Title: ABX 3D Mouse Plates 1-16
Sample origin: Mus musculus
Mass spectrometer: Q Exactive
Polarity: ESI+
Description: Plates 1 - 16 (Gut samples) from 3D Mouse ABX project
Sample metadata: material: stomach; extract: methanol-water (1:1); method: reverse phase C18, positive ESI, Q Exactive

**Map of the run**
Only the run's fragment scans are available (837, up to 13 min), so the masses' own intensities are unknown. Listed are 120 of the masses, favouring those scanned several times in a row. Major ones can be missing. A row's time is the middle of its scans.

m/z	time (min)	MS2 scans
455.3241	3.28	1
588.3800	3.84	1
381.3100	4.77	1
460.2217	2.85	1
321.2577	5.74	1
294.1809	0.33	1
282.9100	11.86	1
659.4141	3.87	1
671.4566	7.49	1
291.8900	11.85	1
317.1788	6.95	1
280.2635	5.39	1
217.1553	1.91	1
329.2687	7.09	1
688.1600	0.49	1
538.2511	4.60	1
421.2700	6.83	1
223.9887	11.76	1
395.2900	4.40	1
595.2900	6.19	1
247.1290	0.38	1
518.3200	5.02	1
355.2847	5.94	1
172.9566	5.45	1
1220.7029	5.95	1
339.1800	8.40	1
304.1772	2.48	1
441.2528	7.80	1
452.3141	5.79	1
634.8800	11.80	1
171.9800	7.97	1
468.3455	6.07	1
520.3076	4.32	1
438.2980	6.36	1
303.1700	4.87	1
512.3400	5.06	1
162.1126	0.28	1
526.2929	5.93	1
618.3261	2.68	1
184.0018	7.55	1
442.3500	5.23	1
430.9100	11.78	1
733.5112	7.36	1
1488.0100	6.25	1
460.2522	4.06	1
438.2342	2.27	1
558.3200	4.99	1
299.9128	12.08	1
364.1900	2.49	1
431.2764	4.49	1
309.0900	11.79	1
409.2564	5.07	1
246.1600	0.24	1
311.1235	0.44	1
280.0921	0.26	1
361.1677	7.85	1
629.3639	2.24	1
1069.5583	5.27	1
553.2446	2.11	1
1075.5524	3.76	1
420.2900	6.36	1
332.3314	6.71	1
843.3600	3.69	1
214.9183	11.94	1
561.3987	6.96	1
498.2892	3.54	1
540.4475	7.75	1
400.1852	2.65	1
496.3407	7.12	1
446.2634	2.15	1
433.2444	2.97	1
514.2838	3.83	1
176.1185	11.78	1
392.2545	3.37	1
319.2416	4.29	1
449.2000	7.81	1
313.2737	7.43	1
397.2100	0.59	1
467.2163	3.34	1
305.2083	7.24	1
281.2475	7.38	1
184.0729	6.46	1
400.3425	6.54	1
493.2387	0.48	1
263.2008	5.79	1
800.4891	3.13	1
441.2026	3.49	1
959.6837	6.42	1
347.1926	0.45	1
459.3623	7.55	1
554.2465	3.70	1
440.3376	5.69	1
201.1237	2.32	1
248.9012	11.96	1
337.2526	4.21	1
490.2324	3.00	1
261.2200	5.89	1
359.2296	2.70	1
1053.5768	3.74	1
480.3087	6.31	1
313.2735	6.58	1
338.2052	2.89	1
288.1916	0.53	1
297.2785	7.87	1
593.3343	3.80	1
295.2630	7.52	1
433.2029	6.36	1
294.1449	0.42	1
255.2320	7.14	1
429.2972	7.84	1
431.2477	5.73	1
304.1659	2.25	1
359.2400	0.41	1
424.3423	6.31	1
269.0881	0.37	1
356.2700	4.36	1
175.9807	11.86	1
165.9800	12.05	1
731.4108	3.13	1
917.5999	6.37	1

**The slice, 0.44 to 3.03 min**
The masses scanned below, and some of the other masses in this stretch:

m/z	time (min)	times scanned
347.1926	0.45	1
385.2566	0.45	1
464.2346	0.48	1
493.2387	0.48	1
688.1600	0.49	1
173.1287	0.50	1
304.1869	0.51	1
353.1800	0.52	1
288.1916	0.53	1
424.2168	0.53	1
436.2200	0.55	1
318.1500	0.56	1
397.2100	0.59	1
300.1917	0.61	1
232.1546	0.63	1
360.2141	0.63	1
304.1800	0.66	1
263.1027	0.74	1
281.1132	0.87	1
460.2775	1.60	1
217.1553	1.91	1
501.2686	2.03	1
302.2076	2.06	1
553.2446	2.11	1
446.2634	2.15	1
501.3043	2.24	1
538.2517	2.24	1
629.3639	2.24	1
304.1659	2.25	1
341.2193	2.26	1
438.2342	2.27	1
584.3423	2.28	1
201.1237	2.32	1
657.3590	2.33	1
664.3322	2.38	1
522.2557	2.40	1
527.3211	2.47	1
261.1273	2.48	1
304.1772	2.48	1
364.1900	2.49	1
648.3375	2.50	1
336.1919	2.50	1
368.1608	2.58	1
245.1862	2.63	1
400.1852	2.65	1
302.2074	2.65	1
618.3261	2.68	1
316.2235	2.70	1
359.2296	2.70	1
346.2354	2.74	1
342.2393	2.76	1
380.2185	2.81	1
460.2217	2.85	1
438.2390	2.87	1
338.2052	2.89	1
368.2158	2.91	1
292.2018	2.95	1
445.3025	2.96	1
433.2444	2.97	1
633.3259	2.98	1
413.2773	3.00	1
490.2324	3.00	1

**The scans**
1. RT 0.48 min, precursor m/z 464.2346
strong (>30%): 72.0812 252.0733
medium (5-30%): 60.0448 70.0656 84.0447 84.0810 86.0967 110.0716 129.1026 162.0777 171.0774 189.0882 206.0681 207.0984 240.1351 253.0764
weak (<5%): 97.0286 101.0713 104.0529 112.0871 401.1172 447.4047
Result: Fragments with one fitting formula: 171.0774 C7H11N2O3+, 162.0777 C7H8N5+, 129.1026 C6H13N2O+, 110.0716 C5H8N3+, 86.0967 C5H12N+, 84.0810 C5H10N+, 84.0447 C4H6NO+, 72.0812 C4H10N+, 70.0656 C4H8N+, 60.0448 C2H6NO+.

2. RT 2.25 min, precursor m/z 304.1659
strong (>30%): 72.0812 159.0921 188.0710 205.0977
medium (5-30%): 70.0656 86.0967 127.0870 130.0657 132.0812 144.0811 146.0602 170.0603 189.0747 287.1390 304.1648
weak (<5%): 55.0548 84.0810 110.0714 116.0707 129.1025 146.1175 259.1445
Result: C16H21N3O3, seen as [M+H]+. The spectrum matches Val-trp, CC(C)C(N)C(=O)NC(Cc1c[nH]c2ccccc12)C(=O)O (MSI level 2).
Peak assignments: 55.0548 C4H7+; 70.0656 C4H8N+; 72.0812 C4H10N+ valine immonium; 84.0810 C5H10N+; 86.0967 C5H12N+; 110.0714 C5H8N3+; 116.0707 C5H10NO2+; 127.0870 C6H11N2O+; 129.1025 C6H13N2O+; 130.0657 C9H8N+ indolylmethyl (quinolinium); 132.0812 C9H10N+ from *Cc1c[nH]c2ccccc12; 144.0811 C10H10N+; 146.0602 C9H8NO+; 159.0921 C10H11N2+ tryptophan immonium; 170.0603 C11H8NO+; 188.0710 C11H10NO2+ from *C(Cc1c[nH]c2ccccc12)C(=O)O; 205.0977 C11H13N2O2+ from *NC(Cc1c[nH]c2ccccc12)C(=O)O; 287.1390 C16H19N2O3+ loss of NH3; 304.1648 precursor

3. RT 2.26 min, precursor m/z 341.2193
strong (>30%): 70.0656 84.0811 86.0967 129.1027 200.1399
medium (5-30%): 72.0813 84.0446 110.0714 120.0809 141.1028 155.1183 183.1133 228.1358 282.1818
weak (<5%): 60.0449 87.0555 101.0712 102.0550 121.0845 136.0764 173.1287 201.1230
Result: Ion formula C16H29N4O4+; adduct and structure open.
Peak assignments: 70.0656 C4H8N+; 72.0813 C4H10N+; 84.0446 C4H6NO+; 84.0811 C5H10N+; 86.0967 C5H12N+; 110.0714 C5H8N3+; 120.0809 C8H10N+; 129.1027 C6H13N2O+; 136.0764 C8H10NO+; 141.1028 C7H13N2O+; 155.1183 C8H15N2O+; 173.1287 C8H17N2O2+; 183.1133 C9H15N2O2+; 200.1399 C9H18N3O2+; 201.1230 C9H17N2O3+; 282.1818 C14H24N3O3+ loss of C2H5NO

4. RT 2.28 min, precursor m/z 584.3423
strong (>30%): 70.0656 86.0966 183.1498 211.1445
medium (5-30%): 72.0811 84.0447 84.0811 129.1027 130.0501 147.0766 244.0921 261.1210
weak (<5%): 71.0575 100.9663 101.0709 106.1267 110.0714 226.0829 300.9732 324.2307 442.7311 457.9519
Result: C26H46N7O8+; most likely C26H45N7O8 as [M+H]+. No structure assigned. Class: Polypeptides.
Peak assignments: 70.0656 C4H8N+; 72.0811 C4H10N+; 84.0447 C4H6NO+; 84.0811 C5H10N+; 86.0966 C5H12N+; 101.0709 C4H9N2O+; 129.1027 C6H13N2O+; 130.0501 C5H8NO3+; 147.0766 C5H11N2O3+; 183.1498 C10H19N2O+; 211.1445 C11H19N2O2+; 226.0829 C9H12N3O4+

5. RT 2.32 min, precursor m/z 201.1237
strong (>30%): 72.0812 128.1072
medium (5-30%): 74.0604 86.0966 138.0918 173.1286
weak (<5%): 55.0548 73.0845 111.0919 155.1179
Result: Ion formula C9H17N2O3+; adduct and structure open.
Peak assignments: 72.0812 C4H10N+; 74.0604 C3H8NO+; 86.0966 C5H12N+; 128.1072 C7H14NO+ loss of C2H3NO2; 138.0918 C8H12NO+ loss of CH5NO2; 173.1286 C8H17N2O2+ loss of CO
Ranked candidates for C9H16N2O3 [M+H]+: 0.18 3-[(1R)-1-hydroxyethyl]-6-propan-2-ylpiperazine-2,5-dione, CC(C)C1NC(=O)C(C(C)O)NC1=O; 0.82 not listed

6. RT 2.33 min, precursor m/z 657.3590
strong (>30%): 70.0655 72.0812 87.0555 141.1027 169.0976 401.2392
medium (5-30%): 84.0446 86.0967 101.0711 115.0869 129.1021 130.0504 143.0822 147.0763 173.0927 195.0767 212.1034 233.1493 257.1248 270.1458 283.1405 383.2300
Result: C28H49N8O10+; most likely C28H48N8O10 as [M+H]+. No structure assigned. Class: Polypeptides.
Peak assignments: 70.0655 C4H8N+; 72.0812 C4H10N+; 84.0446 C4H6NO+; 86.0967 C5H12N+; 87.0555 C3H7N2O+; 101.0711 C4H9N2O+; 115.0869 C5H11N2O+; 129.1021 C6H13N2O+; 130.0504 C5H8NO3+; 141.1027 C7H13N2O+; 143.0822 C6H11N2O2+; 147.0763 C5H11N2O3+; 169.0976 C8H13N2O2+; 173.0927 C7H13N2O3+; 195.0767 C9H11N2O3+; 212.1034 C9H14N3O3+; 233.1493 C10H21N2O4+; 257.1248 C10H17N4O4+; 283.1405 C12H19N4O4+; 383.2300 C18H31N4O5+

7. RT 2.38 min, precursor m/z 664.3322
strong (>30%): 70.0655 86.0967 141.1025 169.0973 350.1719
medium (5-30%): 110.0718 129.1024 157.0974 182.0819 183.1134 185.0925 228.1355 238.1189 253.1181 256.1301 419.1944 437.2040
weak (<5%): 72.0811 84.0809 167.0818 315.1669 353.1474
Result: C30H46N7O10+; most likely C30H45N7O10 as [M+H]+. No structure assigned.
Peak assignments: 70.0655 C4H8N+; 84.0809 C5H10N+; 86.0967 C5H12N+; 110.0718 C5H8N3+; 129.1024 C6H13N2O+; 141.1025 C7H13N2O+; 157.0974 C7H13N2O2+; 167.0818 C8H11N2O2+; 169.0973 C8H13N2O2+; 182.0819 C9H12NO3+; 183.1134 C9H15N2O2+; 185.0925 C8H13N2O3+; 228.1355 C10H18N3O3+; 238.1189 C11H16N3O3+; 253.1181 C12H17N2O4+; 437.2040 C20H29N4O7+
Ranked candidates for C30H45N7O10 [M+H]+: 0.17 CC(C)CC(N)C(=O)NC(CC(N)=O)C(=O)NC(CO)C(=O)N1CCCC1C(=O)NC(C)C(=O)NC(Cc1ccc(O)cc1)C(=O)O (in silico); 0.83 not listed

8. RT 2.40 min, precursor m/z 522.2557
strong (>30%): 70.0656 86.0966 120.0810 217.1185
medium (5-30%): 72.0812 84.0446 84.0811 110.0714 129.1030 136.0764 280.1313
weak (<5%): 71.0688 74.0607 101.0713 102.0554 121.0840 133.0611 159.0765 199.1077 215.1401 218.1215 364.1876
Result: C24H36N5O8+; most likely C24H35N5O8 as [M+H]+. No structure assigned. Class: Polypeptides.
Peak assignments: 70.0656 C4H8N+; 72.0812 C4H10N+; 84.0446 C4H6NO+; 84.0811 C5H10N+; 86.0966 C5H12N+; 102.0554 C4H8NO2+; 110.0714 C5H8N3+; 120.0810 C8H10N+; 129.1030 C6H13N2O+; 133.0611 C4H9N2O3+; 136.0764 C8H10NO+; 159.0765 C6H11N2O3+; 199.1077 C9H15N2O3+; 215.1401 C10H19N2O3+; 217.1185 C9H17N2O4+; 364.1876 C18H26N3O5+

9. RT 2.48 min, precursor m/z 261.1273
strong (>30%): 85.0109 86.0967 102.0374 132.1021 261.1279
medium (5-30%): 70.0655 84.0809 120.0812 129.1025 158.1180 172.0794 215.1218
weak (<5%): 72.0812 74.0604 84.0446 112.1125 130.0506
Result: C11H21N2O3S+; most likely C11H20N2O3S as [M+H]+. No structure assigned.
Peak assignments: 70.0655 C4H8N+; 84.0809 C5H10N+; 85.0109 C4H5S+; 86.0967 C5H12N+; 102.0374 C4H8NS+; 120.0812 C8H10N+; 129.1025 C6H13N2O+; 132.1021 C6H14NO2+; 158.1180 C8H16NO2+; 172.0794 C8H14NOS+ loss of C3H7NO2; 215.1218 C10H19N2OS+ loss of CH2O2; 261.1279 precursor

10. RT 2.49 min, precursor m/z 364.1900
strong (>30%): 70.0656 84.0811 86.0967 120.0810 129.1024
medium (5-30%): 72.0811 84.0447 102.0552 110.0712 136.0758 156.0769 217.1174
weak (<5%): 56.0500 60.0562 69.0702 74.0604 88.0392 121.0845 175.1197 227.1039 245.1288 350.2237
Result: Best ion formula, uncertain: C15H30N3O5S+.
Peak assignments: 70.0656 C4H8N+; 72.0811 C4H10N+; 74.0604 C3H8NO+; 84.0447 C4H6NO+; 84.0811 C5H10N+; 86.0967 C5H12N+; 102.0552 C4H8NO2+; 110.0712 C5H8N3+; 120.0810 C8H10N+; 129.1024 C6H13N2O+; 136.0758 C8H10NO+; 156.0769 C6H10N3O2+

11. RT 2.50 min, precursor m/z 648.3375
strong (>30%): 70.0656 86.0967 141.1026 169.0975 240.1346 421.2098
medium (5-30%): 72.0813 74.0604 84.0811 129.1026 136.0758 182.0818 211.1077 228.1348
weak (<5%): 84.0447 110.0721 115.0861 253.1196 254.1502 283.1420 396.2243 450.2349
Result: C30H46N7O9+; most likely C30H45N7O9 as [M+H]+. No structure assigned. Class: Polypeptides.
Peak assignments: 70.0656 C4H8N+; 72.0813 C4H10N+; 74.0604 C3H8NO+; 84.0447 C4H6NO+; 84.0811 C5H10N+; 86.0967 C5H12N+; 129.1026 C6H13N2O+; 136.0758 C8H10NO+; 141.1026 C7H13N2O+; 169.0975 C8H13N2O2+; 182.0818 C9H12NO3+; 211.1077 C10H15N2O3+; 228.1348 C10H18N3O3+; 240.1346 C11H18N3O3+; 254.1502 C12H20N3O3+; 421.2098 C20H29N4O6+
Ranked candidates for C30H45N7O9 [M+H]+: 0.15 CC(C)CC(N)C(=O)NC(CC(N)=O)C(=O)N1CCCC1C(=O)NC(C)C(=O)NC(C)C(=O)NC(Cc1ccc(O)cc1)C(=O)O (in silico); 0.85 not listed

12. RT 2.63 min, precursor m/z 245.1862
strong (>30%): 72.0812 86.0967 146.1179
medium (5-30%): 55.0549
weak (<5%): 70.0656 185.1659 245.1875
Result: C12H25N2O3+; most likely C12H24N2O3 as [M+H]+. No structure assigned. Class: Carboxylic acids and derivatives.
Peak assignments: 55.0549 C4H7+; 70.0656 C4H8N+; 72.0812 C4H10N+; 86.0967 C5H12N+; 146.1179 C7H16NO2+ loss of C5H9NO; 245.1875 precursor

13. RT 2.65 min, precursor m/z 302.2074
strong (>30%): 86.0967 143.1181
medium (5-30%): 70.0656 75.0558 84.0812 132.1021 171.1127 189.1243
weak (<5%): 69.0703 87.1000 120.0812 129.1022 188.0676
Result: C14H28N3O4+; most likely C14H27N3O4 as [M+H]+. No structure assigned.
Peak assignments: 69.0703 C5H9+; 70.0656 C4H8N+; 75.0558 C2H7N2O+; 84.0812 C5H10N+; 86.0967 C5H12N+; 120.0812 C8H10N+; 132.1021 C6H14NO2+; 143.1181 C7H15N2O+; 171.1127 C8H15N2O2+; 189.1243 C8H17N2O3+

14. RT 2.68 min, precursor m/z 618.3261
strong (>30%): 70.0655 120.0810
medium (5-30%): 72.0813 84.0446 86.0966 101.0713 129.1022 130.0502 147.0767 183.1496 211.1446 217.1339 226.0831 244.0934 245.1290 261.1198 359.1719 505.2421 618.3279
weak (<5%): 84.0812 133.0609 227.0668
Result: C29H44N7O8+; most likely C29H43N7O8 as [M+H]+. No structure assigned. Class: Polypeptides.
Peak assignments: 70.0655 C4H8N+; 72.0813 C4H10N+; 84.0446 C4H6NO+; 84.0812 C5H10N+; 86.0966 C5H12N+; 101.0713 C4H9N2O+; 120.0810 C8H10N+; 129.1022 C6H13N2O+; 130.0502 C5H8NO3+; 133.0609 C4H9N2O3+; 147.0767 C5H11N2O3+; 183.1496 C10H19N2O+; 211.1446 C11H19N2O2+; 217.1339 C13H17N2O+; 227.0668 C9H11N2O5+; 244.0934 C9H14N3O5+; 245.1290 C14H17N2O2+; 261.1198 C9H17N4O5+; 505.2421 C23H33N6O7+; 618.3279 precursor
Ranked candidates for C29H43N7O8 [M+H]+: 0.08 CC(C)CC(N)C(=O)N1CCCC1C(=O)NC(Cc1ccccc1)C(=O)NC(CC(N)=O)C(=O)NC(CCC(N)=O)C(=O)O (in silico); 0.03 CCC(C)C(N)C(=O)N1CCCC1C(=O)NC(Cc1ccccc1)C(=O)NC(CC(N)=O)C(=O)NC(CCC(N)=O)C(=O)O (in silico); 0.89 not listed

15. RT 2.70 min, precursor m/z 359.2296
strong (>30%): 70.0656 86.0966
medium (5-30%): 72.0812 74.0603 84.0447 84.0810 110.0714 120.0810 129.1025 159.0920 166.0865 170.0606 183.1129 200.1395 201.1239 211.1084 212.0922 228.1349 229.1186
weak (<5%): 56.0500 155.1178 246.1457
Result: C16H31N4O5+; most likely C16H30N4O5 as [M+H]+. No structure assigned.
Peak assignments: 70.0656 C4H8N+; 72.0812 C4H10N+; 74.0603 C3H8NO+; 84.0447 C4H6NO+; 84.0810 C5H10N+; 86.0966 C5H12N+; 110.0714 C5H8N3+; 120.0810 C8H10N+; 129.1025 C6H13N2O+; 155.1178 C8H15N2O+; 159.0920 C10H11N2+; 166.0865 C9H12NO2+; 170.0606 C11H8NO+; 183.1129 C9H15N2O2+; 200.1395 C9H18N3O2+; 201.1239 C9H17N2O3+; 211.1084 C10H15N2O3+; 212.0922 C10H14NO4+; 228.1349 C10H18N3O3+; 229.1186 C10H17N2O4+; 246.1457 C10H20N3O4+

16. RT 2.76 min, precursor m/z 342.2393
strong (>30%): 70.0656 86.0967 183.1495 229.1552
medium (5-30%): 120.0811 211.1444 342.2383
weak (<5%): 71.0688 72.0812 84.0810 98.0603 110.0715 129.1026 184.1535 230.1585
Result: Level 2: diprotin A | C17H31N3O4 | [M+H]+ | CCC(C)C(N)C(=O)N1CCCC1C(=O)NC(C(=O)O)C(C)CC Isomers are not excluded.
Peak assignments: 70.0656 C4H8N+; 72.0812 C4H10N+; 84.0810 C5H10N+; 86.0967 C5H12N+; 98.0603 C5H8NO+; 129.1026 C6H13N2O+; 183.1495 C10H19N2O+; 211.1444 C11H19N2O2+; 229.1552 C11H21N2O3+; 342.2383 precursor

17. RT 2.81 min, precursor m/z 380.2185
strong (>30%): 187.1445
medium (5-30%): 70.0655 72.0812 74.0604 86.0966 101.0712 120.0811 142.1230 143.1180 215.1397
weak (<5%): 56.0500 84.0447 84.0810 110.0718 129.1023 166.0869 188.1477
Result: C19H30N3O5+; most likely C19H29N3O5 as [M+H]+. No structure assigned. Class: Polypeptides.
Peak assignments: 70.0655 C4H8N+; 72.0812 C4H10N+; 74.0604 C3H8NO+; 86.0966 C5H12N+; 101.0712 C4H9N2O+; 120.0811 C8H10N+; 142.1230 C8H16NO+; 143.1180 C7H15N2O+; 187.1445 C9H19N2O2+; 215.1397 C10H19N2O3+
Ranked candidates for C19H29N3O5 [M+H]+: 0.44 Thr-Ile-Phe, CCC(C)C(NC(=O)C(N)C(C)O)C(=O)NC(Cc1ccccc1)C(=O)O; 0.07 Thr-Leu-Phe, CC(C)CC(NC(=O)C(N)C(C)O)C(=O)NC(Cc1ccccc1)C(=O)O; 0.49 not listed

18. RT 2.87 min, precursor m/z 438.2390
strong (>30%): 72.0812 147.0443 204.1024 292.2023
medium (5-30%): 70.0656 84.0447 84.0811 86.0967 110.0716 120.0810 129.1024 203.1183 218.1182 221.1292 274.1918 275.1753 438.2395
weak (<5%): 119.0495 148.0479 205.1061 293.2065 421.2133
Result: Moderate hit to Dicoumaroyl Spermidine, O=C(C=Cc1ccc(O)cc1)NCCCCNCCCNC(=O)C=Cc1ccc(O)cc1; C25H31N3O4 as [M+H]+. The formula is firmer than the structure.
Peak assignments: 72.0812 C4H10N+; 119.0495 C8H7O+; 147.0443 C9H7O2+; 203.1183 C12H15N2O+; 204.1024 C12H14NO2+; 221.1292 C12H17N2O2+; 274.1918 C16H24N3O+; 275.1753 C16H23N2O2+; 292.2023 C16H26N3O2+; 421.2133 C25H29N2O4+ loss of NH3; 438.2395 precursor

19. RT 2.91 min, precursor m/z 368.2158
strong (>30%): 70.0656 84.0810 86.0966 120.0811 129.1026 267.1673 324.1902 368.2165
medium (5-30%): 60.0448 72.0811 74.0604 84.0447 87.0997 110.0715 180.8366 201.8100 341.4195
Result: C16H31N3NaO5+; most likely C16H31N3O5 as [M+Na]+. No structure assigned.
Peak assignments: 60.0448 C2H6NO+; 70.0656 C4H8N+; 72.0811 C4H10N+; 74.0604 C3H8NO+; 84.0447 C4H6NO+; 84.0810 C5H10N+; 86.0966 C5H12N+; 110.0715 C5H8N3+; 120.0811 C8H10N+; 129.1026 C6H13N2O+; 324.1902 C14H27N3NaO4+ loss of C2H4O; 368.2165 precursor

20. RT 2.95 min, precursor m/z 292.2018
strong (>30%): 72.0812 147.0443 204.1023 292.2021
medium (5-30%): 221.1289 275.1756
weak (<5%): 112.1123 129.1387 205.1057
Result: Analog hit: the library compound | NCCCCNCCCNC(=O)C=Cc1ccccc1 | [M+H]+ | delta +15.9949 | +O. 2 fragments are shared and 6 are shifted. Likely C16H25N3O2, observed as [M+H]+. Most simply an extra oxygen (hydroxylated or oxidized form), position undetermined.
Peak assignments: 72.0812 C4H10N+; 112.1123 C7H14N+; 147.0443 C9H7O2+; 204.1023 C12H14NO2+ loss of C4H12N2; 221.1289 C12H17N2O2+ loss of C4H9N; 275.1756 C16H23N2O2+ loss of NH3; 292.2021 precursor

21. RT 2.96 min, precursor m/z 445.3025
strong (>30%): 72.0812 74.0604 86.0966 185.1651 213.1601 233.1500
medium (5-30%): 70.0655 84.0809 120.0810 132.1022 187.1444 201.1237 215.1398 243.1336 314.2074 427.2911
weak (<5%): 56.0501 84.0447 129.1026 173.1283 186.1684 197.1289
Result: C21H41N4O6+; most likely C21H40N4O6 as [M+H]+. No structure assigned.
Peak assignments: 70.0655 C4H8N+; 72.0812 C4H10N+; 74.0604 C3H8NO+; 84.0447 C4H6NO+; 84.0809 C5H10N+; 86.0966 C5H12N+; 120.0810 C8H10N+; 129.1026 C6H13N2O+; 132.1022 C6H14NO2+; 173.1283 C8H17N2O2+; 185.1651 C10H21N2O+; 187.1444 C9H19N2O2+; 197.1289 C10H17N2O2+; 201.1237 C9H17N2O3+; 213.1601 C11H21N2O2+; 215.1398 C10H19N2O3+; 233.1500 C10H21N2O4+; 243.1336 C11H19N2O4+; 314.2074 C15H28N3O4+; 427.2911 C21H39N4O5+ loss of H2O

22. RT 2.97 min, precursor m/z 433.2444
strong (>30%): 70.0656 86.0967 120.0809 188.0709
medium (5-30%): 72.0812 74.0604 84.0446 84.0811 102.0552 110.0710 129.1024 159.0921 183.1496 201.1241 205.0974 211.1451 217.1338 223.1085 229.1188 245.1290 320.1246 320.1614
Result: C22H33N4O5+; most likely C22H32N4O5 as [M+H]+. No structure assigned. Class: Polypeptides.
Peak assignments: 70.0656 C4H8N+; 72.0812 C4H10N+; 74.0604 C3H8NO+; 84.0446 C4H6NO+; 84.0811 C5H10N+; 86.0967 C5H12N+; 102.0552 C4H8NO2+; 110.0710 C5H8N3+; 120.0809 C8H10N+; 129.1024 C6H13N2O+; 159.0921 C10H11N2+; 183.1496 C10H19N2O+; 188.0709 C11H10NO2+; 201.1241 C9H17N2O3+; 205.0974 C11H13N2O2+; 211.1451 C11H19N2O2+; 217.1338 C13H17N2O+; 223.1085 C11H15N2O3+; 229.1188 C10H17N2O4+; 245.1290 C14H17N2O2+; 320.1246 C15H18N3O5+; 320.1614 C16H22N3O4+
Ranked candidates for C22H32N4O5 [M+H]+: 0.13 CCC(C)C(N)C(=O)N1CCCC1C(=O)NC(Cc1ccccc1)C(=O)NCC(=O)O (in silico); 0.07 CC(C)CC(N)C(=O)N1CCCC1C(=O)NC(Cc1ccccc1)C(=O)NCC(=O)O (in silico); 0.80 not listed

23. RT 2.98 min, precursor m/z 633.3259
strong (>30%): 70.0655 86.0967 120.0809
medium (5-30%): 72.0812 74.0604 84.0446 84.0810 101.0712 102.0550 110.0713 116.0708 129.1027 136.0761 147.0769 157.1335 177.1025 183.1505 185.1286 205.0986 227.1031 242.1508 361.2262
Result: C30H45N6O9+; most likely C30H44N6O9 as [M+H]+. No structure assigned.
Peak assignments: 70.0655 C4H8N+; 72.0812 C4H10N+; 74.0604 C3H8NO+; 84.0446 C4H6NO+; 84.0810 C5H10N+; 86.0967 C5H12N+; 101.0712 C4H9N2O+; 102.0550 C4H8NO2+; 110.0713 C5H8N3+; 116.0708 C5H10NO2+; 120.0809 C8H10N+; 129.1027 C6H13N2O+; 136.0761 C8H10NO+; 147.0769 C5H11N2O3+; 157.1335 C8H17N2O+; 177.1025 C10H13N2O+; 183.1505 C10H19N2O+; 185.1286 C9H17N2O2+; 205.0986 C11H13N2O2+; 227.1031 C10H15N2O4+; 242.1508 C11H20N3O3+
Ranked candidates for C30H44N6O9 [M+H]+: 0.11 CC(C)CC(N)C(=O)NC(C)C(=O)NCC(=O)NC(Cc1ccccc1)C(=O)NC(CCC(=O)O)C(=O)N1CCCC1C(=O)O (in silico); 0.89 not listed

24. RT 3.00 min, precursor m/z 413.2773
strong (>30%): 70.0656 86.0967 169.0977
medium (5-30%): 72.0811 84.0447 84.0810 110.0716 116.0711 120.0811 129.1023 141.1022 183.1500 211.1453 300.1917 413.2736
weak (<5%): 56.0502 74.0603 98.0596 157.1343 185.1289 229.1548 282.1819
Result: C20H37N4O5+; most likely C20H36N4O5 as [M+H]+. No structure assigned.
Peak assignments: 70.0656 C4H8N+; 72.0811 C4H10N+; 84.0447 C4H6NO+; 84.0810 C5H10N+; 86.0967 C5H12N+; 110.0716 C5H8N3+; 116.0711 C5H10NO2+; 120.0811 C8H10N+; 129.1023 C6H13N2O+; 141.1022 C7H13N2O+; 157.1343 C8H17N2O+; 169.0977 C8H13N2O2+; 183.1500 C10H19N2O+; 185.1289 C9H17N2O2+; 211.1453 C11H19N2O2+; 229.1548 C11H21N2O3+; 282.1819 C14H24N3O3+; 300.1917 C14H26N3O4+; 413.2736 precursor

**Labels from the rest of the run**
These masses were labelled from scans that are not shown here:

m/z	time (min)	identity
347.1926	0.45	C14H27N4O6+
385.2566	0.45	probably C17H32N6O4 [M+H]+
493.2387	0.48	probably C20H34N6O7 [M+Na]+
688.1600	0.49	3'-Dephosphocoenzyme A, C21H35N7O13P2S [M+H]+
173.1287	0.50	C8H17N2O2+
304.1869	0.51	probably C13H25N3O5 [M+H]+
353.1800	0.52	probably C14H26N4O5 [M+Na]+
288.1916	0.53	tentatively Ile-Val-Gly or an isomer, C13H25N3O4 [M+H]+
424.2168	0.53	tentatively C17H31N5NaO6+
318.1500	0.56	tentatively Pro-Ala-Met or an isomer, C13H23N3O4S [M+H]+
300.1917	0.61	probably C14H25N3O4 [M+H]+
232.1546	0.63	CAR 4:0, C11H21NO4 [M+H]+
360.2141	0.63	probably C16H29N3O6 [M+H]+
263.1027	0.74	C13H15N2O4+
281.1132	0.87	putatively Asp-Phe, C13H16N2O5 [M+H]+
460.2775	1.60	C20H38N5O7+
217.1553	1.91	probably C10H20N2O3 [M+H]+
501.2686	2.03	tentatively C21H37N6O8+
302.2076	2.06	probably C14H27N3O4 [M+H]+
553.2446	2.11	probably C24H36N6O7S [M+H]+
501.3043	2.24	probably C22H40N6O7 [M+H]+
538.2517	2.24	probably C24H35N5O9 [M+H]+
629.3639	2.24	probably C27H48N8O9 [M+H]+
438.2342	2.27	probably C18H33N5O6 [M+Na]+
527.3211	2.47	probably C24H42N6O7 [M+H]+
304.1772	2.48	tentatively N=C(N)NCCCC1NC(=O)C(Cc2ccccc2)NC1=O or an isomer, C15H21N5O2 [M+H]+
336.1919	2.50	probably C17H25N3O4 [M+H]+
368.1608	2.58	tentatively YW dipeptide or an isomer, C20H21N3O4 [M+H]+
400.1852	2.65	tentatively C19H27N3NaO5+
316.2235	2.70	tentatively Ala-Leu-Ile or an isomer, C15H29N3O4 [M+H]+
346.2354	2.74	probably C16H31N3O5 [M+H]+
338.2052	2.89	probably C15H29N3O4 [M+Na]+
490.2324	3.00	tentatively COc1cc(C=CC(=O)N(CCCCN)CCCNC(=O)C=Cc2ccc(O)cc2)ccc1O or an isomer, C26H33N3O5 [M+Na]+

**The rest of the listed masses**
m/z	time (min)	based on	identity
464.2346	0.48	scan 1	no label
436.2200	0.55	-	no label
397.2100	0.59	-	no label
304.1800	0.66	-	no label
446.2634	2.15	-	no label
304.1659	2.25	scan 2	putatively Val-trp, C16H21N3O3 [M+H]+
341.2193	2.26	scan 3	C16H29N4O4+
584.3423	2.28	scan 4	probably C26H45N7O8 [M+H]+
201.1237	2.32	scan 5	C9H17N2O3+
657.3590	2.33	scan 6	probably C28H48N8O10 [M+H]+
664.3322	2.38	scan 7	probably C30H45N7O10 [M+H]+
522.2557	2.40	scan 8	probably C24H35N5O8 [M+H]+
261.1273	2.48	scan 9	probably C11H20N2O3S [M+H]+
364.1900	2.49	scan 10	tentatively C15H30N3O5S+
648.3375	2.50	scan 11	probably C30H45N7O9 [M+H]+
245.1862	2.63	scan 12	probably C12H24N2O3 [M+H]+
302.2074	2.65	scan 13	probably C14H27N3O4 [M+H]+
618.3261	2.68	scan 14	probably C29H43N7O8 [M+H]+
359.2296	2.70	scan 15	probably C16H30N4O5 [M+H]+
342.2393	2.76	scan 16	putatively diprotin A or an isomer, C17H31N3O4 [M+H]+
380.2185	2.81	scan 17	probably C19H29N3O5 [M+H]+
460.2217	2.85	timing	probably [M+Na]+ of the molecule that gives 438.2390 (tentatively Dicoumaroyl Spermidine or an isomer)
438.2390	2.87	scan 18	tentatively Dicoumaroyl Spermidine or an isomer, C25H31N3O4 [M+H]+
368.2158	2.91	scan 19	probably C16H31N3O5 [M+Na]+
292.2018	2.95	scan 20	probably C16H25N3O2 [M+H]+
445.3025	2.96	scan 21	probably C21H40N4O6 [M+H]+
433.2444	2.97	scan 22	probably C22H32N4O5 [M+H]+
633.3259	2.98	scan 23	probably C30H44N6O9 [M+H]+
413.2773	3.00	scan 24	probably C20H36N4O5 [M+H]+

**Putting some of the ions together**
- At 2.87 min, 2 masses probably come from one molecule, tentatively Dicoumaroyl Spermidine or an isomer (C25H31N3O4): 438.2390 [M+H]+ and 460.2217 [M+Na]+.